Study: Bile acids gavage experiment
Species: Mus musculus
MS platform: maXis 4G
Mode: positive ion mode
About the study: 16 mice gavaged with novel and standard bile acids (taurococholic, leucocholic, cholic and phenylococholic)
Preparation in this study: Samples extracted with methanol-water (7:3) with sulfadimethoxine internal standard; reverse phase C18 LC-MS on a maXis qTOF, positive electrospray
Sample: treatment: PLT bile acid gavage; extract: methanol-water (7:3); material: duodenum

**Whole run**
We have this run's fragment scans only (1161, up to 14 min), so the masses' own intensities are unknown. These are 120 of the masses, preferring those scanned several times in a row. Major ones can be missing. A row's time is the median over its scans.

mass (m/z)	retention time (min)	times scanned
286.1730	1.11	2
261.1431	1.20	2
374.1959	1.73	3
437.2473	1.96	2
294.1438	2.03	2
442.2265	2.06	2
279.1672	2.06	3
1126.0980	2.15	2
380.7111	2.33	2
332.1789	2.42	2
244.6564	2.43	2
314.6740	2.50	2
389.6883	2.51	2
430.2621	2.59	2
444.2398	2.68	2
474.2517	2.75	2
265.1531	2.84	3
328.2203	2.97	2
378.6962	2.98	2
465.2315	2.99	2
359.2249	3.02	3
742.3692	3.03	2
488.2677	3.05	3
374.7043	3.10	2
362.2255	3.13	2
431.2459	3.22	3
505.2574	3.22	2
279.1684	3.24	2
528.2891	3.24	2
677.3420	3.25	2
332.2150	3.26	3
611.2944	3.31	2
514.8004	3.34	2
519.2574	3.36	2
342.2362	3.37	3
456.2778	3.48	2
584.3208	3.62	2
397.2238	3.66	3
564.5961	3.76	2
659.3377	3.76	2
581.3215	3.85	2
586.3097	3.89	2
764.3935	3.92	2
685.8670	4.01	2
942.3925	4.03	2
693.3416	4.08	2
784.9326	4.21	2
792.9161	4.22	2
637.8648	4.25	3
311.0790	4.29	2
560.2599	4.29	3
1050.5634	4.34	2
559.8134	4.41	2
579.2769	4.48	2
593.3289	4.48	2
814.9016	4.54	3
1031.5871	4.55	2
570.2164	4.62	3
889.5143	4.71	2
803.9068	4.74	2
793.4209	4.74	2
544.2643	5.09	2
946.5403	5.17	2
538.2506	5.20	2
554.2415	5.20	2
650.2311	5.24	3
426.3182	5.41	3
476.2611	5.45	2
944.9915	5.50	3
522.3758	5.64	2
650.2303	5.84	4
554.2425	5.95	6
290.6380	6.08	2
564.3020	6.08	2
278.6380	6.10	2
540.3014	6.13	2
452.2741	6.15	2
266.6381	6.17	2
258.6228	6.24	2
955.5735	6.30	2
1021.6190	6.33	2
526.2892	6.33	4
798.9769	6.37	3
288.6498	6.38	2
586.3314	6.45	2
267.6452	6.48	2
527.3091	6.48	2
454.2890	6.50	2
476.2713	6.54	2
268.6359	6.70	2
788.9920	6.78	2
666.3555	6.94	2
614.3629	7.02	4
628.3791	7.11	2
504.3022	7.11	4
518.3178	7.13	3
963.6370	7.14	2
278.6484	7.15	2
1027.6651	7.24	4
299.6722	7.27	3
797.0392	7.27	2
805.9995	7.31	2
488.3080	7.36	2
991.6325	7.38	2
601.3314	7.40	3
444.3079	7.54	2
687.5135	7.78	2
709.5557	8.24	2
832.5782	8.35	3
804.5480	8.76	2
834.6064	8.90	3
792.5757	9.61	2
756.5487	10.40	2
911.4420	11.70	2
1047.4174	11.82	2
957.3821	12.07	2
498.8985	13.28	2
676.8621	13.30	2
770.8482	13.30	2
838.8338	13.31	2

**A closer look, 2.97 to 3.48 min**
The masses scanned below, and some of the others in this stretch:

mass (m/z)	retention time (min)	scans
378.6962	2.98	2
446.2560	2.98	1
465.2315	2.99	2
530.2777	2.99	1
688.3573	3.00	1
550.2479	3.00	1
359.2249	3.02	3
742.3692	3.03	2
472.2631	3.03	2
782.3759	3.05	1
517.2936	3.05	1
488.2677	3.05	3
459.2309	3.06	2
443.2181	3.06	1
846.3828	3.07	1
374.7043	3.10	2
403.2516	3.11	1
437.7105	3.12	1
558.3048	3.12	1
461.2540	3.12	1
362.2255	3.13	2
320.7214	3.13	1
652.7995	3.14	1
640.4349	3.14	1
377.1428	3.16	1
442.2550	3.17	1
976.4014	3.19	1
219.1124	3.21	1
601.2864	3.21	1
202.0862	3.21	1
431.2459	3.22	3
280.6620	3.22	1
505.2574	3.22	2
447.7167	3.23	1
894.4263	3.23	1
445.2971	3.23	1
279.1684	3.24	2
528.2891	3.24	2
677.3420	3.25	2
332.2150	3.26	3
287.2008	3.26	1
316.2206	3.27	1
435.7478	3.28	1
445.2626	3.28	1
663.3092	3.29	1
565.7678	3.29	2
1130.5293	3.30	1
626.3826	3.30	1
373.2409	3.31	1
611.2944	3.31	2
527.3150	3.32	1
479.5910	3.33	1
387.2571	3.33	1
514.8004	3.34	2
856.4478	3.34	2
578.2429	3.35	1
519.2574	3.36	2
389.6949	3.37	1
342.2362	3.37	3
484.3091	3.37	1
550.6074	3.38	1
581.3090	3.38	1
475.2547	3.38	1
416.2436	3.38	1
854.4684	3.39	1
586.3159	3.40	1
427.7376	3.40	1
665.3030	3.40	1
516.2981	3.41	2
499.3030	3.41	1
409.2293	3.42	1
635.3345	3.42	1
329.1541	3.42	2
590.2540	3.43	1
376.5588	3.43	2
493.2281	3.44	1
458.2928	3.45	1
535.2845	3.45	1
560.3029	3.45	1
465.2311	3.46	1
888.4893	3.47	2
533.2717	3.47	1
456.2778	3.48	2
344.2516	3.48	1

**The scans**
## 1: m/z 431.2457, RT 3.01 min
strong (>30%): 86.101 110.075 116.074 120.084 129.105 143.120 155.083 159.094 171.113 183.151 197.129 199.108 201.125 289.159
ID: Small ions: 171.113 C8H15N2O2+.

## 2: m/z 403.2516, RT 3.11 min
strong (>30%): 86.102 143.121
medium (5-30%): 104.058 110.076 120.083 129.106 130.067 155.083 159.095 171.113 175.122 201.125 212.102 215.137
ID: Best ion formula, uncertain: C18H35N4O6+. A better scan would help confirm this. Much of the strong signal is not assigned to this ion.

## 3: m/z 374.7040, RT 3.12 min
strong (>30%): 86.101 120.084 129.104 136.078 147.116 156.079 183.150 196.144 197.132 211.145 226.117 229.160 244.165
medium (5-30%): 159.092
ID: Small ions: 159.092 C10H11N2+, 147.116 C11H15+. Commonly read as 159.092 (tryptophan immonium), though other structures fit.

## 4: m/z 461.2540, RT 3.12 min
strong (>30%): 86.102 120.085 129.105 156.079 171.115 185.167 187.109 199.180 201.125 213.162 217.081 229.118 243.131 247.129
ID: Unknown.

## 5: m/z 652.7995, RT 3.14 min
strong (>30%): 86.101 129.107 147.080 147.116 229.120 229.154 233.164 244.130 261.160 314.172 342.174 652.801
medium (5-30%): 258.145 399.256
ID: Small ions: 147.116 C11H15+.

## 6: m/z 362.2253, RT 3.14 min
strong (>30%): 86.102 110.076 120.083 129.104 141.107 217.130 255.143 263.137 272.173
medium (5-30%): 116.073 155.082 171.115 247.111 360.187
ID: Small ions: 155.082 C7H11N2O2+.

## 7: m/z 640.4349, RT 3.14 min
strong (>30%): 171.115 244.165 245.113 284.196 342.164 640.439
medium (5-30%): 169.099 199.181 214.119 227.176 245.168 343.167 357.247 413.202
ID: Best ion formula, uncertain: C31H58N7O7+.
Peaks:
  199.181 C11H23N2O+
  214.119 C9H16N3O3+
  227.176 C12H23N2O2+
  244.165 C11H22N3O3+
  245.113 C10H17N2O5+
  284.196 C12H24N6O2+•
  342.164 C13H22N6O5+•
  357.247 C12H33N6O6+
  413.202 C16H27N7O6+•
  640.439 C31H58N7O7+ (precursor)

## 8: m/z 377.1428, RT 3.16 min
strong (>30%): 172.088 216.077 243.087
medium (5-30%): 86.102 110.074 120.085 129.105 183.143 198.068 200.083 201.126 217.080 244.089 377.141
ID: Likely Riboflavin, Cc1cc2nc3c(=O)[nH]c(=O)nc-3n(CC(O)C(O)C(O)CO)c2cc1C (C17H20N4O6, [M+H]+).
Structure candidates for C17H20N4O6 [M+H]+, most likely first:
  86% Riboflavin, Cc1cc2nc3c(=O)[nH]c(=O)nc-3n(CC(O)C(O)C(O)CO)c2cc1C
  14% something else
Peaks:
  172.088 C10H10N3+
  198.068 C13H10O2+•
  200.083 C13H12O2+•
  216.077 C11H10N3O2+

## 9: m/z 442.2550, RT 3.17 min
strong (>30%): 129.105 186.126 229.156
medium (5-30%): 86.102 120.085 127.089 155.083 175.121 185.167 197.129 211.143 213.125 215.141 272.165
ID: Unassigned.

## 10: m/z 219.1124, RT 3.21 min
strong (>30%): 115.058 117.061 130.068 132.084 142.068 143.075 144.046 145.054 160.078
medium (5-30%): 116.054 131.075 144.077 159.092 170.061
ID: Best ion formula, uncertain: C12H15N2O2+. This ion alone may not settle the call. Much of the strong signal is not assigned to this ion.

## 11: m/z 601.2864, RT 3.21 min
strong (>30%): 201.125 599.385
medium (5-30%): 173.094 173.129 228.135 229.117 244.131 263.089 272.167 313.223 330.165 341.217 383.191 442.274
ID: Small ions: 173.129 C8H17N2O2+.

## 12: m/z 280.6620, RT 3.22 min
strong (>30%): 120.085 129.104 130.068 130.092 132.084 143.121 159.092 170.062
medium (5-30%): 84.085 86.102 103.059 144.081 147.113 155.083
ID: Unknown.

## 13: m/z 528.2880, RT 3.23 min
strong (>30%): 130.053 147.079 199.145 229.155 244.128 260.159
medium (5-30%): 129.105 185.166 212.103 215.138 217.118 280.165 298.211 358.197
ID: Unknown.

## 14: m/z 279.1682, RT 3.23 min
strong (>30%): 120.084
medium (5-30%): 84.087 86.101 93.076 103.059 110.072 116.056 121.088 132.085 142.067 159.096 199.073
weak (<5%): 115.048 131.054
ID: C15H23N2O3+; most likely C15H22N2O3 as [M+H]+. No structure assigned. Much of the strong signal is not assigned to this ion.

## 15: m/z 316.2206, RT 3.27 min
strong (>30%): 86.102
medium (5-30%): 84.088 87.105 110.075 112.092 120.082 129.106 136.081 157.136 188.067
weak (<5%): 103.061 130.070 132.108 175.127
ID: Best ion formula, uncertain: C15H30N3O4+. A better scan would help confirm this. Much of the strong signal is not assigned to this ion.

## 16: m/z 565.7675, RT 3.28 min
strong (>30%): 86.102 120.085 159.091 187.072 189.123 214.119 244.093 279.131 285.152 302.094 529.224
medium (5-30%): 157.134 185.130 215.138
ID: Small ions: 159.091 C10H11N2+, 157.134 C8H17N2O+. Commonly read as 159.091 (tryptophan immonium), though other structures fit.

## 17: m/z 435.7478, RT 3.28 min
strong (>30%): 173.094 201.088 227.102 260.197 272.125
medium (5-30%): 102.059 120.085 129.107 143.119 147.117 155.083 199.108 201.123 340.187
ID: Small ions: 147.117 C11H15+.

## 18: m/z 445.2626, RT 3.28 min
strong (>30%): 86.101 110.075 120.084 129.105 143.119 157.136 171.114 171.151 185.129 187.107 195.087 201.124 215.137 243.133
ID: Best ion formula, uncertain: C20H37N4O7+. A better scan would help confirm this.

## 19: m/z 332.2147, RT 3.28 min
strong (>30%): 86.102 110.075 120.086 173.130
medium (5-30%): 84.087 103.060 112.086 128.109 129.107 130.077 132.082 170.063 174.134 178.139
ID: Not annotated.

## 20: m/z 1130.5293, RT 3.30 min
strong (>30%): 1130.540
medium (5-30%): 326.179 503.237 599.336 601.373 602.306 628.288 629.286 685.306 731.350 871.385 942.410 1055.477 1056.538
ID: Losses from the precursor: C2H2O3 to 1056.538.

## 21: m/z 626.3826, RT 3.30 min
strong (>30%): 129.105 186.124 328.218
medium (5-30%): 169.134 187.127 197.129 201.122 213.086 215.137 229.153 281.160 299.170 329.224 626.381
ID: C29H52N7O8+; most likely C29H51N7O8 as [M+H]+. No structure assigned.
Peaks:
  169.134 C9H17N2O+
  186.124 C8H16N3O2+
  197.129 C10H17N2O2+
  281.160 C12H25O7+
  299.170 C12H27O8+
  626.381 C29H52N7O8+ (precursor)

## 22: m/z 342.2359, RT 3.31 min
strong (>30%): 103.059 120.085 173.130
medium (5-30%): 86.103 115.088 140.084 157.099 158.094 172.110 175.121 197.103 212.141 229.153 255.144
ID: Composition C17H32N3O4+; not identified further. A better scan would help confirm this. Much of the strong signal is not assigned to this ion.

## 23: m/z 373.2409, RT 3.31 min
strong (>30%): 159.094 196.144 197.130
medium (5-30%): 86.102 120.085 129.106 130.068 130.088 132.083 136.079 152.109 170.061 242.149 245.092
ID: Composition C17H33N4O5+; not identified further. A better scan would help confirm this. Much of the strong signal is not assigned to this ion.

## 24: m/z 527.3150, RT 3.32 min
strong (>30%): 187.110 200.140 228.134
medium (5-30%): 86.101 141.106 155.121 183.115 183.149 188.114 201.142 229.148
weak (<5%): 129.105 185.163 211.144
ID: Best ion formula, uncertain: C24H43N6O7+.
Peaks:
  183.149 C10H19N2O+
  187.110 C11H13N3+•
  211.144 C11H19N2O2+
  228.134 C10H18N3O3+

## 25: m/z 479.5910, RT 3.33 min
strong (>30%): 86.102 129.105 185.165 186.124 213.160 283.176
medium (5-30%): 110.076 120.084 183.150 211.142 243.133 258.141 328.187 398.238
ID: No annotation.

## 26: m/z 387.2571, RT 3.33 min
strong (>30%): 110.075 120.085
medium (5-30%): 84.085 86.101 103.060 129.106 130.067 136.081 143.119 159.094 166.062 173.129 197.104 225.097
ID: Small ions: 173.129 C8H17N2O2+, 143.119 C7H15N2O+.

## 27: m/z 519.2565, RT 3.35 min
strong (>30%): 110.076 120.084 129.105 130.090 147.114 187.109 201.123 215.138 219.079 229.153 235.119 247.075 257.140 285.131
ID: Not annotated.

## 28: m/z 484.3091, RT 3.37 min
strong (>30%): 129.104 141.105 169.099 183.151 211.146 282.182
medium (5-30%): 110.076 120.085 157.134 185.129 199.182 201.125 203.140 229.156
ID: Composition C23H42N5O6+; not identified further. A better scan would help confirm this.

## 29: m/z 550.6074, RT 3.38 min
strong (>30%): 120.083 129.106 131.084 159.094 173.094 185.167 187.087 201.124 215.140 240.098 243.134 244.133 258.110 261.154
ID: Unassigned.

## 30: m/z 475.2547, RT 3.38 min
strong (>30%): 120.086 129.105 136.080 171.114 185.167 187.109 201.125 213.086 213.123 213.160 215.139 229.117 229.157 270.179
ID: No annotation.

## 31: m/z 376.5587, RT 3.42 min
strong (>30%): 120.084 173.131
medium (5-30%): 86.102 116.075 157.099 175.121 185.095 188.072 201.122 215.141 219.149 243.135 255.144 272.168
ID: Unassigned.

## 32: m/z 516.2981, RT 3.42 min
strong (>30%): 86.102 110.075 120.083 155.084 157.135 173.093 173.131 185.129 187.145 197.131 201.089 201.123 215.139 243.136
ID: Not annotated.

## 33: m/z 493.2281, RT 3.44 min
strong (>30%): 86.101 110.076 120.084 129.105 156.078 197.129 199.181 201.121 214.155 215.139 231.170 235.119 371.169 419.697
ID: Best ion formula, uncertain: C26H34N2NaO6+. This ion alone may not settle the call.
Peaks:
  156.078 C9H11NNa+
  197.129 C10H17N2O2+
  199.181 C11H23N2O+
  201.121 C7H18N2NaO3+
  215.139 C10H19N2O3+
  231.170 C11H23N2O3+
  371.169 C19H26NNaO5+•

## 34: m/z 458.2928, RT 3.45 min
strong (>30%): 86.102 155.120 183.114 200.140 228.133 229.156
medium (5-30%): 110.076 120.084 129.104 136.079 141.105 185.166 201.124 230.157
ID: Best ion formula, uncertain: C21H40N5O6+. The call may need more than this one scan.

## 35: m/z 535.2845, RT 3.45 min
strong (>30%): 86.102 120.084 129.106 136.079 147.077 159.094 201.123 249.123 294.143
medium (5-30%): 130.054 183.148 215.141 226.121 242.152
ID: Best ion formula, uncertain: C25H39N6O7+. A better scan would help confirm this.

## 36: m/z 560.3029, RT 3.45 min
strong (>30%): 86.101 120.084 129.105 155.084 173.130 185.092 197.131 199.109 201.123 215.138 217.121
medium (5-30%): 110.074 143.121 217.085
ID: Best ion formula, uncertain: C27H46NO11+. The call may need more than this one scan. Much of the strong signal is not assigned to this ion.

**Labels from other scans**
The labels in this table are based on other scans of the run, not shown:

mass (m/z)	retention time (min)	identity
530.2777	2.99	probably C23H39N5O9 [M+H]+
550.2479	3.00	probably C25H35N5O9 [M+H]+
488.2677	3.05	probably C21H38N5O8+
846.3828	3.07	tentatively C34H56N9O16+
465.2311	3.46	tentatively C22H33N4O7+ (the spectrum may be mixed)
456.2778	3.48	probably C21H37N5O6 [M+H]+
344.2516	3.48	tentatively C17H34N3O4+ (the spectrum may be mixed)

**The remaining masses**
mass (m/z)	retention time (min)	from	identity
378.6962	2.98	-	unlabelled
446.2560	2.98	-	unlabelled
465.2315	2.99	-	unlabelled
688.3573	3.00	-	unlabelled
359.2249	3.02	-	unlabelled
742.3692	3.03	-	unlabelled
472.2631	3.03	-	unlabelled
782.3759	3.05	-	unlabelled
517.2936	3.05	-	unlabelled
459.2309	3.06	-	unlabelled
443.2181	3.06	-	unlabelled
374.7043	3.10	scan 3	unlabelled
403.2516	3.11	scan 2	tentatively C18H35N4O6+ (the spectrum may be mixed)
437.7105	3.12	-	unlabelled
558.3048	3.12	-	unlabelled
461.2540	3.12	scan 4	unlabelled
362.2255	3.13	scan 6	unlabelled
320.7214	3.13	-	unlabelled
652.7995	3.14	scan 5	unlabelled
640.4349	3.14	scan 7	tentatively C31H58N7O7+
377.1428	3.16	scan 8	likely Riboflavin, C17H20N4O6 [M+H]+
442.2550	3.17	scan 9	unlabelled
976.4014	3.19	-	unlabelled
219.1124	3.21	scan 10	tentatively C12H15N2O2+ (the spectrum may be mixed)
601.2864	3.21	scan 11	unlabelled
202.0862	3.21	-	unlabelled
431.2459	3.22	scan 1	unlabelled
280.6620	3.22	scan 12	unlabelled
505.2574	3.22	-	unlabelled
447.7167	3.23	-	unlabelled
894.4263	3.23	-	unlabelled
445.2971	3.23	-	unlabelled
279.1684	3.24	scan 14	probably C15H22N2O3 [M+H]+ (the spectrum may be mixed)
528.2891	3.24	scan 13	unlabelled
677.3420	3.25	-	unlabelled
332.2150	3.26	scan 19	unlabelled
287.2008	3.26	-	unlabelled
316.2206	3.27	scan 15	tentatively C15H30N3O4+ (the spectrum may be mixed)
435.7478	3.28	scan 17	unlabelled
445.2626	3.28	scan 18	tentatively C20H37N4O7+
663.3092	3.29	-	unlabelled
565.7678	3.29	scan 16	unlabelled
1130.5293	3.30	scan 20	unlabelled
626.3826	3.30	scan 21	probably C29H51N7O8 [M+H]+
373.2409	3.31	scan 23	probably C17H33N4O5+ (the spectrum may be mixed)
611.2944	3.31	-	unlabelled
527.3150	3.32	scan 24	tentatively C24H43N6O7+
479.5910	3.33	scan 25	unlabelled
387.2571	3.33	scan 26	unlabelled
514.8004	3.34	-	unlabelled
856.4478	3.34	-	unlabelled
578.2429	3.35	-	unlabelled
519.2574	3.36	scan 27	unlabelled
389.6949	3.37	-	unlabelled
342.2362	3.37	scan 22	probably C17H32N3O4+ (the spectrum may be mixed)
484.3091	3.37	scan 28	probably C23H42N5O6+
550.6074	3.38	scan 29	unlabelled
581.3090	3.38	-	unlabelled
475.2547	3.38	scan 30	unlabelled
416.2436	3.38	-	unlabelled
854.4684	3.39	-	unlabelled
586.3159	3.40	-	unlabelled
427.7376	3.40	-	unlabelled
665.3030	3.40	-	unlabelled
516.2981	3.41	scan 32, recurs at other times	unlabelled (perhaps background, or a peak's tail)
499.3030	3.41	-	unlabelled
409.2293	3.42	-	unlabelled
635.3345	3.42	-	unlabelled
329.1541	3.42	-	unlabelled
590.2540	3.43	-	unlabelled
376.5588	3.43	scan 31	unlabelled
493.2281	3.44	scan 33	tentatively C26H34N2NaO6+
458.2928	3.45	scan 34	tentatively C21H40N5O6+
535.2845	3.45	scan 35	tentatively C25H39N6O7+
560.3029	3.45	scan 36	tentatively C27H46NO11+ (the spectrum may be mixed)
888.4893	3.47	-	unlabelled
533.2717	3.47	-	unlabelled